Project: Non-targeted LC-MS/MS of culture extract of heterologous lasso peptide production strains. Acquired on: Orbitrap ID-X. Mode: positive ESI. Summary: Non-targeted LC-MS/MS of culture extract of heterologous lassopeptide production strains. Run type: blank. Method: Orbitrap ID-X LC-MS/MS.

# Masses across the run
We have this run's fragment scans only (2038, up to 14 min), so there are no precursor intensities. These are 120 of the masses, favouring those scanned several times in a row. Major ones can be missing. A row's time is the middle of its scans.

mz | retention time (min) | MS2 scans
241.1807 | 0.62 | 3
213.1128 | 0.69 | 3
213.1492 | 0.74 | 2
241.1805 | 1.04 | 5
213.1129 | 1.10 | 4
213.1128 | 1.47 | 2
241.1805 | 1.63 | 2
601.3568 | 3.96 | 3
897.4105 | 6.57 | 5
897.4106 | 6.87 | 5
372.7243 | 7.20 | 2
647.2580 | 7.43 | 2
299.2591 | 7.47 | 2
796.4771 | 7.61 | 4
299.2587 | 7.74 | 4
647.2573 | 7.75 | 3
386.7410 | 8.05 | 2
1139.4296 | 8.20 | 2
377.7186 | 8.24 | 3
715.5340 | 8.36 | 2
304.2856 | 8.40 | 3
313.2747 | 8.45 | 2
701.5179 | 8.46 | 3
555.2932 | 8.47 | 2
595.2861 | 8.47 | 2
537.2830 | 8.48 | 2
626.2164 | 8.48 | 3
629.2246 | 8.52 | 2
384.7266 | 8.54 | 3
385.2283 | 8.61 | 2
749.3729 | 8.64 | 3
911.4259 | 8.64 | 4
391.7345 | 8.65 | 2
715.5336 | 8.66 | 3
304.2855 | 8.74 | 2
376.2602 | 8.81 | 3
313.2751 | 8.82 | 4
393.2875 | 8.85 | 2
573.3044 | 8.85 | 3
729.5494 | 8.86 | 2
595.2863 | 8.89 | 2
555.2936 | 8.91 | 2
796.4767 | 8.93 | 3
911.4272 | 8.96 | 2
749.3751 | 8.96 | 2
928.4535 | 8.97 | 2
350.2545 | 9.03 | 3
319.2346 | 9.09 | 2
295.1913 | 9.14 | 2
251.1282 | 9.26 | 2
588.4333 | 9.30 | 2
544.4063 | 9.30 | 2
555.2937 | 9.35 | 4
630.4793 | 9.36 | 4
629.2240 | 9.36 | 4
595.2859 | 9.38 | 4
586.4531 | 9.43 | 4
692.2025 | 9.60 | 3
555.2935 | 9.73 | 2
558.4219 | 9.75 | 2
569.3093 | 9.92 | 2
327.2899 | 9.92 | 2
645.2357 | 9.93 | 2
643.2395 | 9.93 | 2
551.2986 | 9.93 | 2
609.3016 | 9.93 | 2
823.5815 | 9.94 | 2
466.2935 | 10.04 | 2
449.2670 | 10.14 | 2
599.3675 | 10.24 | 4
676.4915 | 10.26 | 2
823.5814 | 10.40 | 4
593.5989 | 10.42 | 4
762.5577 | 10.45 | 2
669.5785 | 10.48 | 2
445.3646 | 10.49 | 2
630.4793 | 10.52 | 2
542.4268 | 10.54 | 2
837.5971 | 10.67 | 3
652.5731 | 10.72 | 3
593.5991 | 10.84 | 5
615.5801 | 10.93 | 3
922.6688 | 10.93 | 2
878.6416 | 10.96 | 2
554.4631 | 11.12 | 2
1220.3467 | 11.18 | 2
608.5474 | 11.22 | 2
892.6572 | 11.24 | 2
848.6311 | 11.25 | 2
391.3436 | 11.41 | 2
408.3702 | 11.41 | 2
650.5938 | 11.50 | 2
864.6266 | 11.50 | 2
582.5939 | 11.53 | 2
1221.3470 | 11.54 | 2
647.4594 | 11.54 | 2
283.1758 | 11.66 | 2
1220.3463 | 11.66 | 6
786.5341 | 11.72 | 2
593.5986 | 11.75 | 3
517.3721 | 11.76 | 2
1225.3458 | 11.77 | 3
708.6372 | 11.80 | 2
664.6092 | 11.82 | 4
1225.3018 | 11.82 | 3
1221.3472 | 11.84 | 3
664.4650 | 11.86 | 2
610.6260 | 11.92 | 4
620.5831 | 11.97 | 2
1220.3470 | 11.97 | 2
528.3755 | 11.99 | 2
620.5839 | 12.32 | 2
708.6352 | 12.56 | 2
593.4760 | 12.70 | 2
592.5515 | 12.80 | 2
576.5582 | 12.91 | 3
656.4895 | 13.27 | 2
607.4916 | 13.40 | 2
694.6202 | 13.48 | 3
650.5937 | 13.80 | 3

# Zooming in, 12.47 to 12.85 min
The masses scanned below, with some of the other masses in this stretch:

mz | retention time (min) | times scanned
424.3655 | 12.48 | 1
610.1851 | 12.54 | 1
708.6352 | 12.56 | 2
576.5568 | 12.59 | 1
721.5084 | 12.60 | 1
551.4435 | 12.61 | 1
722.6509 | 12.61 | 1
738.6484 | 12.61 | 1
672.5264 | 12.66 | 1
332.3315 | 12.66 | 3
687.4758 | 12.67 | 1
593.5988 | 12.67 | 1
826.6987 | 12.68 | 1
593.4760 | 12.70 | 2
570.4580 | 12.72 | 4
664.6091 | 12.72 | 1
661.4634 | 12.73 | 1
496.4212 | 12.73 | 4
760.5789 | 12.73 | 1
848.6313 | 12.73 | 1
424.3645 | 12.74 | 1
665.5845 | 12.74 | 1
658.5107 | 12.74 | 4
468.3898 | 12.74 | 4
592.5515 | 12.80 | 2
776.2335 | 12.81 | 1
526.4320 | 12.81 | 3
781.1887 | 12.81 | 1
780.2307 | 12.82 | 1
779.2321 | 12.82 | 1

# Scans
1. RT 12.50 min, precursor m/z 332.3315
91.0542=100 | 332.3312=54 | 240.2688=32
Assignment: Benzyl-dimethyl-tetradecylammonium, CCCCCCCCCCCCCC[N+](C)(C)Cc1ccccc1 or a close isomer (C23H42N, [M]+).
Peak assignments: 91.0542: C7H7+ | 240.2688: C16H34N+ (C7H8 lost) | 332.3312: C23H42N+ (precursor)

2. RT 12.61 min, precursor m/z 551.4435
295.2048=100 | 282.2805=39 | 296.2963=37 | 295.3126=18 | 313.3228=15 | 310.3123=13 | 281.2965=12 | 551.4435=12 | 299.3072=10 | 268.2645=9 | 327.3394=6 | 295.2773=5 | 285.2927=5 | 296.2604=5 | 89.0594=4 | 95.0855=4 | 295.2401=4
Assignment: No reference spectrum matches. Ranked ion formulas (unconfirmed): C32H59N2O5+ 0.52. Assuming C32H59N2O5+: assigned ions: 313.3228 C19H41N2O+, 299.3072 C18H39N2O+, 296.2963 C19H38NO+, 295.2048 C21H27O+, 282.2805 C18H36NO+, 281.2965 C18H37N2+, 268.2645 C17H34NO+, 95.0855 C7H11+.

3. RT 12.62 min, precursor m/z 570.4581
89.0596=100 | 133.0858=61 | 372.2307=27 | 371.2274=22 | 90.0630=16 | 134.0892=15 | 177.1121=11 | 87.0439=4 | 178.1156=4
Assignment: Likely formula C29H60O9 ([M+NH4]+, ion C29H64NO9+). Likely class: Organooxygen compounds.
Peak assignments: 87.0439: C4H7O2+ | 89.0596: C4H9O2+ | 371.2274: C16H35O9+ (C13H29N lost)
Candidates for C29H60O9 [M+NH4]+, with the chance of each: CCCCCCCCCCCC(C)OCCOCCOCCOCCOCCOCCOCCOCCO: 0.26 | CCCCCCCCCCCCCOCCOCCOCCOCCOCCOCCOCCOCCO: 0.14 | CCCCCCCCCCC(CC)OCCOCCOCCOCCOCCOCCOCCOCCO (in silico): 0.04 | CCCCCCC(CCCCCC)OCCOCCOCCOCCOCCOCCOCCOCCO (in silico): 0.03 | not listed: 0.53

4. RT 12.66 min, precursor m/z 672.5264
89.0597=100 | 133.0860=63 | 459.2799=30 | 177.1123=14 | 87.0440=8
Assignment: Likely formula C34H70O11 ([M+NH4]+, ion C34H74NO11+). Likely class: Organooxygen compounds.
Peak assignments: 87.0440: C4H7O2+ | 89.0597: C4H9O2+ | 459.2799: C20H43O11+
Candidates for C34H70O11 [M+NH4]+, with the chance of each: CCCCCCCCCCCCCCOCCOCCOCCOCCOCCOCCOCCOCCOCCOCCO: 0.28 | CCCCCCCCCCCCC(C)OCCOCCOCCOCCOCCOCCOCCOCCOCCOCCO (in silico): 0.05 | not listed: 0.67

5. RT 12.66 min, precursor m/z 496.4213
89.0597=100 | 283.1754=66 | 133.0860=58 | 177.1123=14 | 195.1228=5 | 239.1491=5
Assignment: Likely formula C26H54O7 ([M+NH4]+, ion C26H58NO7+). Likely class: Organooxygen compounds.
Peak assignments: 195.1228: C8H19O5+ | 239.1491: C10H23O6+ | 283.1754: C12H27O7+

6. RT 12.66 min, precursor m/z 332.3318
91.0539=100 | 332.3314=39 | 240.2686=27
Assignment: Benzyl-dimethyl-tetradecylammonium, CCCCCCCCCCCCCC[N+](C)(C)Cc1ccccc1 or a close isomer (C23H42N, [M]+). Likely class: Benzene and substituted derivatives.
Peak assignments: 91.0539: C7H7+ | 240.2686: C16H34N+ (C7H8 lost) | 332.3314: C23H42N+ (precursor)
Candidates for C23H42N [M]+, with the chance of each: Benzyl-dimethyl-tetradecylammonium, CCCCCCCCCCCCCC[N+](C)(C)Cc1ccccc1: 0.49 | not listed: 0.51

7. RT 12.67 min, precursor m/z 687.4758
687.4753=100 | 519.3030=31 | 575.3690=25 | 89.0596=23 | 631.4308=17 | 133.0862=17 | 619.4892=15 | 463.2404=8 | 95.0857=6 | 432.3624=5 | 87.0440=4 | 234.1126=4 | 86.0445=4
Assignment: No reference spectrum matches. No confident formula. Low-mass fragments fit 95.0857 C7H11+, 89.0596 C4H9O2+, 87.0440 C4H7O2+.

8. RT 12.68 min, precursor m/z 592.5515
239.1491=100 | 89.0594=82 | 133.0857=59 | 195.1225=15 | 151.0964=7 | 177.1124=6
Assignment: Likely formula C34H70O6 ([M+NH4]+, ion C34H74NO6+).
Peak assignments: 151.0964: C6H15O4+ | 195.1225: C8H19O5+ | 239.1491: C10H23O6+
Candidates for C34H70O6 [M+NH4]+, with the chance of each: CCCCCCCCCCCCCCCCCCCCCCCCOCCOCCOCCOCCOCCO (in silico): 0.12 | CCCCCCCCCCCCOCCOCCOCCOCCOCCOCCCCCCCCCCCC: 0.12 | not listed: 0.76

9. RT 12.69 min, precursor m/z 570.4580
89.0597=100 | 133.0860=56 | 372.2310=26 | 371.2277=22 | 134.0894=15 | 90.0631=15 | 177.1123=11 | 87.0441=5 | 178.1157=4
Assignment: Likely formula C29H60O9 ([M+NH4]+, ion C29H64NO9+).
Peak assignments: 87.0441: C4H7O2+ | 89.0597: C4H9O2+ | 371.2277: C16H35O9+ (C13H29N lost)
Candidates for C29H60O9 [M+NH4]+, with the chance of each: CCCCCCCCCCCC(C)OCCOCCOCCOCCOCCOCCOCCOCCO: 0.26 | CCCCCCCCCCCCCOCCOCCOCCOCCOCCOCCOCCOCCO: 0.14 | CCCCCCCCCCC(CC)OCCOCCOCCOCCOCCOCCOCCOCCO (in silico): 0.04 | CCCCCCC(CCCCCC)OCCOCCOCCOCCOCCOCCOCCOCCO (in silico): 0.03 | not listed: 0.53

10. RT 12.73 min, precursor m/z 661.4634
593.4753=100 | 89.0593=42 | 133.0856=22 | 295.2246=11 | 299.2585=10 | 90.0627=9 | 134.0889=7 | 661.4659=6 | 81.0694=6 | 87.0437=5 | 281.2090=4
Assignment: Likely formula C37H66O8 ([M+Na]+, ion C37H66NaO8+). This scan alone may not settle the call.
Peak assignments: 81.0694: C6H9+ | 87.0437: C4H7O2+ | 281.2090: C15H30NaO3+ | 295.2246: C16H32NaO3+ | 299.2585: C18H35O3+ | 661.4659: C37H66NaO8+ (precursor)

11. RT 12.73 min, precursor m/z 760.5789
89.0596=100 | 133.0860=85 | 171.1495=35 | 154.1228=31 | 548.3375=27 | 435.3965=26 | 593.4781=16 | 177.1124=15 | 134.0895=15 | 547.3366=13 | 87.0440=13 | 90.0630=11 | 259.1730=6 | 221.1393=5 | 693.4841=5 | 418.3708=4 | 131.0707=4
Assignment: Ion formula C38H82NO13+; adduct and structure open. Likely class: Organooxygen compounds.
Peak assignments: 87.0440: C4H7O2+ | 89.0596: C4H9O2+ | 131.0707: C6H11O3+ | 154.1228: C9H16NO+ | 221.1393: C10H21O5+

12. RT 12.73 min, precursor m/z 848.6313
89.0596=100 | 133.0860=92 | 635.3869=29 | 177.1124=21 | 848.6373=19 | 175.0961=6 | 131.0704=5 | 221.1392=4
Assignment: Ion formula probably C42H90NO15+.
Peak assignments: 89.0596: C4H9O2+ | 131.0704: C6H11O3+ | 175.0961: C8H15O4+ | 221.1392: C10H21O5+ | 635.3869: C28H59O15+ | 848.6373: C42H90NO15+ (precursor)
Candidates for C42H86O15 [M+NH4]+, with the chance of each: CCCCCCCCCCCCCCOCCOCCOCCOCCOCCOCCOCCOCCOCCOCCOCCOCCOCCOCCO: 0.46 | not listed: 0.54

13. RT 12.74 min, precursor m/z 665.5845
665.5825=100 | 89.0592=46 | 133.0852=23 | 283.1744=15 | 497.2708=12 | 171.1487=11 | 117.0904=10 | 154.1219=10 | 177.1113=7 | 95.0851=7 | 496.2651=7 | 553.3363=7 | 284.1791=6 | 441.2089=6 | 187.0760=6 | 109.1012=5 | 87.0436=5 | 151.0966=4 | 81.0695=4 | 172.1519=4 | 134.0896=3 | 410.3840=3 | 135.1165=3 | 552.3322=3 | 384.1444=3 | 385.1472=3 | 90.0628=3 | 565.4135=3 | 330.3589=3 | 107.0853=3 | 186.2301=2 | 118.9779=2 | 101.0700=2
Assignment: Likely formula C40H76N2O5 ([M+H]+, ion C40H77N2O5+). Likely class: Carboxylic acids and derivatives. This scan alone may not settle the call.
Peak assignments: 81.0695: C6H9+ | 87.0436: C4H7O2+ | 95.0851: C7H11+ | 101.0700: C4H9N2O+ | 107.0853: C8H11+ | 109.1012: C8H13+ | 117.0904: C6H13O2+ | 135.1165: C10H15+ | 151.0966: C6H15O4+ | 154.1219: C9H16NO+ | 171.1487: C9H19N2O+ | 187.0760: C12H11O2+ | 665.5825: C40H77N2O5+ (precursor)
Candidates for C40H76N2O5 [M+H]+, with the chance of each: CCCCCCCCCCCCCC(CC(=O)NC(CCCN)C(=O)O)OC(=O)CCCCCCCCCC1CC1CCCCCC: 0.08 | CCCCCCCCCC=CCCCCCCCC(=O)OC(CCCCCCCC)CCCCCCC(=O)NC(CCCN)C(=O)O: 0.06 | not listed: 0.86

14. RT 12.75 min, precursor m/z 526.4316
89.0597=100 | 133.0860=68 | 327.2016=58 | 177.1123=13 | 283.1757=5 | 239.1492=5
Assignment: Likely formula C27H56O8 ([M+NH4]+, ion C27H60NO8+). Likely class: Organooxygen compounds.
Peak assignments: 239.1492: C10H23O6+ | 283.1757: C12H27O7+ | 327.2016: C14H31O8+ (C13H29N lost)
Candidates for C27H56O8 [M+NH4]+, with the chance of each: CCCCCCCCCCCCCOCCOCCOCCOCCOCCOCCOCCO: 0.19 | CCCCCCCCCCCC(C)OCCOCCOCCOCCOCCOCCOCCO (in silico): 0.10 | not listed: 0.71

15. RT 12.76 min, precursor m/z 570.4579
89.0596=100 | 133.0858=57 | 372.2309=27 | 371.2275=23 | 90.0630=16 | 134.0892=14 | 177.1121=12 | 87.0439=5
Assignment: Likely formula C29H60O9 ([M+NH4]+, ion C29H64NO9+). Likely class: Organooxygen compounds.
Peak assignments: 87.0439: C4H7O2+ | 89.0596: C4H9O2+ | 371.2275: C16H35O9+ (C13H29N lost)
Candidates for C29H60O9 [M+NH4]+, with the chance of each: CCCCCCCCCCCC(C)OCCOCCOCCOCCOCCOCCOCCOCCO: 0.26 | CCCCCCCCCCCCCOCCOCCOCCOCCOCCOCCOCCOCCO: 0.14 | CCCCCCCCCCC(CC)OCCOCCOCCOCCOCCOCCOCCOCCO (in silico): 0.04 | CCCCCCC(CCCCCC)OCCOCCOCCOCCOCCOCCOCCOCCO (in silico): 0.03 | not listed: 0.53

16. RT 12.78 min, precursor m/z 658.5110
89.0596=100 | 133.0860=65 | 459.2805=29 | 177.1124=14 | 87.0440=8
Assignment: Likely formula C33H68O11 ([M+NH4]+, ion C33H72NO11+).
Peak assignments: 87.0440: C4H7O2+ | 89.0596: C4H9O2+ | 459.2805: C20H43O11+ (C13H29N lost)
Candidates for C33H68O11 [M+NH4]+, with the chance of each: C13-Alcohol-10-ethoxylate, CCCCCCCCCCCCCOCCOCCOCCOCCOCCOCCOCCOCCOCCOCCO: 0.23 | CCCCCCCCCCCC(C)OCCOCCOCCOCCOCCOCCOCCOCCOCCOCCO: 0.20 | CC(C)CCCCCCCCCCOCCOCCOCCOCCOCCOCCOCCOCCOCCOCCO: 0.05 | not listed: 0.52

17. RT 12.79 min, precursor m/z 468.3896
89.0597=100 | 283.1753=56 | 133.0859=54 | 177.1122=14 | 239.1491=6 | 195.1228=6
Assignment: Likely formula C24H50O7 ([M+NH4]+, ion C24H54NO7+). Likely class: Organooxygen compounds.
Peak assignments: 195.1228: C8H19O5+ | 239.1491: C10H23O6+ | 283.1753: C12H27O7+ (C12H27N lost)
Candidates for C24H50O7 [M+NH4]+, with the chance of each: Hexaethylene glycol monododecyl ether, CCCCCCCCCCCCOCCOCCOCCOCCOCCOCCO: 0.38 | CCCCCCCCCCC(C)OCCOCCOCCOCCOCCOCCO (in silico): 0.05 | not listed: 0.57

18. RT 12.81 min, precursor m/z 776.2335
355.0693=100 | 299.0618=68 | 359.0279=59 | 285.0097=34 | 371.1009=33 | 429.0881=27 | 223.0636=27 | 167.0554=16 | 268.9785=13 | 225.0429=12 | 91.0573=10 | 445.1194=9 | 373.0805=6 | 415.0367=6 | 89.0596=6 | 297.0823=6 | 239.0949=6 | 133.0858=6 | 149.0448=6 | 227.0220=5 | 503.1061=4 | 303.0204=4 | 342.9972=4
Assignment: Likely siloxane background ion.

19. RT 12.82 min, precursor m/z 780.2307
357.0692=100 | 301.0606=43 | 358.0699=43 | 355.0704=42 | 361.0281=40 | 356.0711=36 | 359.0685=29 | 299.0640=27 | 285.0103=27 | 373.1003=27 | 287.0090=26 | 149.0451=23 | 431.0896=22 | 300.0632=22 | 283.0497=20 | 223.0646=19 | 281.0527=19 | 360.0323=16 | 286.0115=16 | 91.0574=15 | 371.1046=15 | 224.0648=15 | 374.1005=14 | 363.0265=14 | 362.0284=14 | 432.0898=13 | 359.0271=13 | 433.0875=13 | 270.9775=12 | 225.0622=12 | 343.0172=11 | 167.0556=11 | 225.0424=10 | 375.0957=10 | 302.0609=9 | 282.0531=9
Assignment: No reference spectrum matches. No confident formula.

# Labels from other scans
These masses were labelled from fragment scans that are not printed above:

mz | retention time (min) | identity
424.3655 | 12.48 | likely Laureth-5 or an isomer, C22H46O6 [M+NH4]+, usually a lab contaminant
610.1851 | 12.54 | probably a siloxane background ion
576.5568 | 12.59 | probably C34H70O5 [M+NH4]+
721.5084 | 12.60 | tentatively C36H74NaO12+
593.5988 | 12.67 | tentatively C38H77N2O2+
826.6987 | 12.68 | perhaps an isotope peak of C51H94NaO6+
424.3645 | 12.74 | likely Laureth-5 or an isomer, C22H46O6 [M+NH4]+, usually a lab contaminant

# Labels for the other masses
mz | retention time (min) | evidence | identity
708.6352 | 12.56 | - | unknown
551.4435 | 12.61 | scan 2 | unknown
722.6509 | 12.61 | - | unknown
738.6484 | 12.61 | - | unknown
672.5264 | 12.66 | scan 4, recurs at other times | probably C34H70O11 [M+NH4]+ (perhaps background, or a peak's tail)
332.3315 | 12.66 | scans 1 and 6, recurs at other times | Benzyl-dimethyl-tetradecylammonium or an isomer, C23H42N [M]+, usually a lab contaminant (perhaps background, or a peak's tail)
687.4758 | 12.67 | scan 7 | unknown
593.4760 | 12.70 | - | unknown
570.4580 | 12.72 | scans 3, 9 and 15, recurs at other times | probably C29H60O9 [M+NH4]+ (perhaps background, or a peak's tail)
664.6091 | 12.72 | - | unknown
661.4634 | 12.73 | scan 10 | probably C37H66O8 [M+Na]+
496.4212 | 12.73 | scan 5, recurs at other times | probably C26H54O7 [M+NH4]+ (perhaps background, or a peak's tail)
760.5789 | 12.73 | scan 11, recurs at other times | C38H82NO13+ (perhaps background, or a peak's tail)
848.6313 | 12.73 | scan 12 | tentatively C42H90NO15+
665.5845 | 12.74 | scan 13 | probably C40H76N2O5 [M+H]+
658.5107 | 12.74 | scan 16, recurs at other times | probably C33H68O11 [M+NH4]+ (perhaps background, or a peak's tail)
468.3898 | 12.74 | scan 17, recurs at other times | probably C24H50O7 [M+NH4]+ (perhaps background, or a peak's tail)
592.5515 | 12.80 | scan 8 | probably C34H70O6 [M+NH4]+
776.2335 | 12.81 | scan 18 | probably a siloxane background ion
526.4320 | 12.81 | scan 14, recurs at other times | probably C27H56O8 [M+NH4]+ (perhaps background, or a peak's tail)
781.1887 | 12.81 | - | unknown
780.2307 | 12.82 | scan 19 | unknown
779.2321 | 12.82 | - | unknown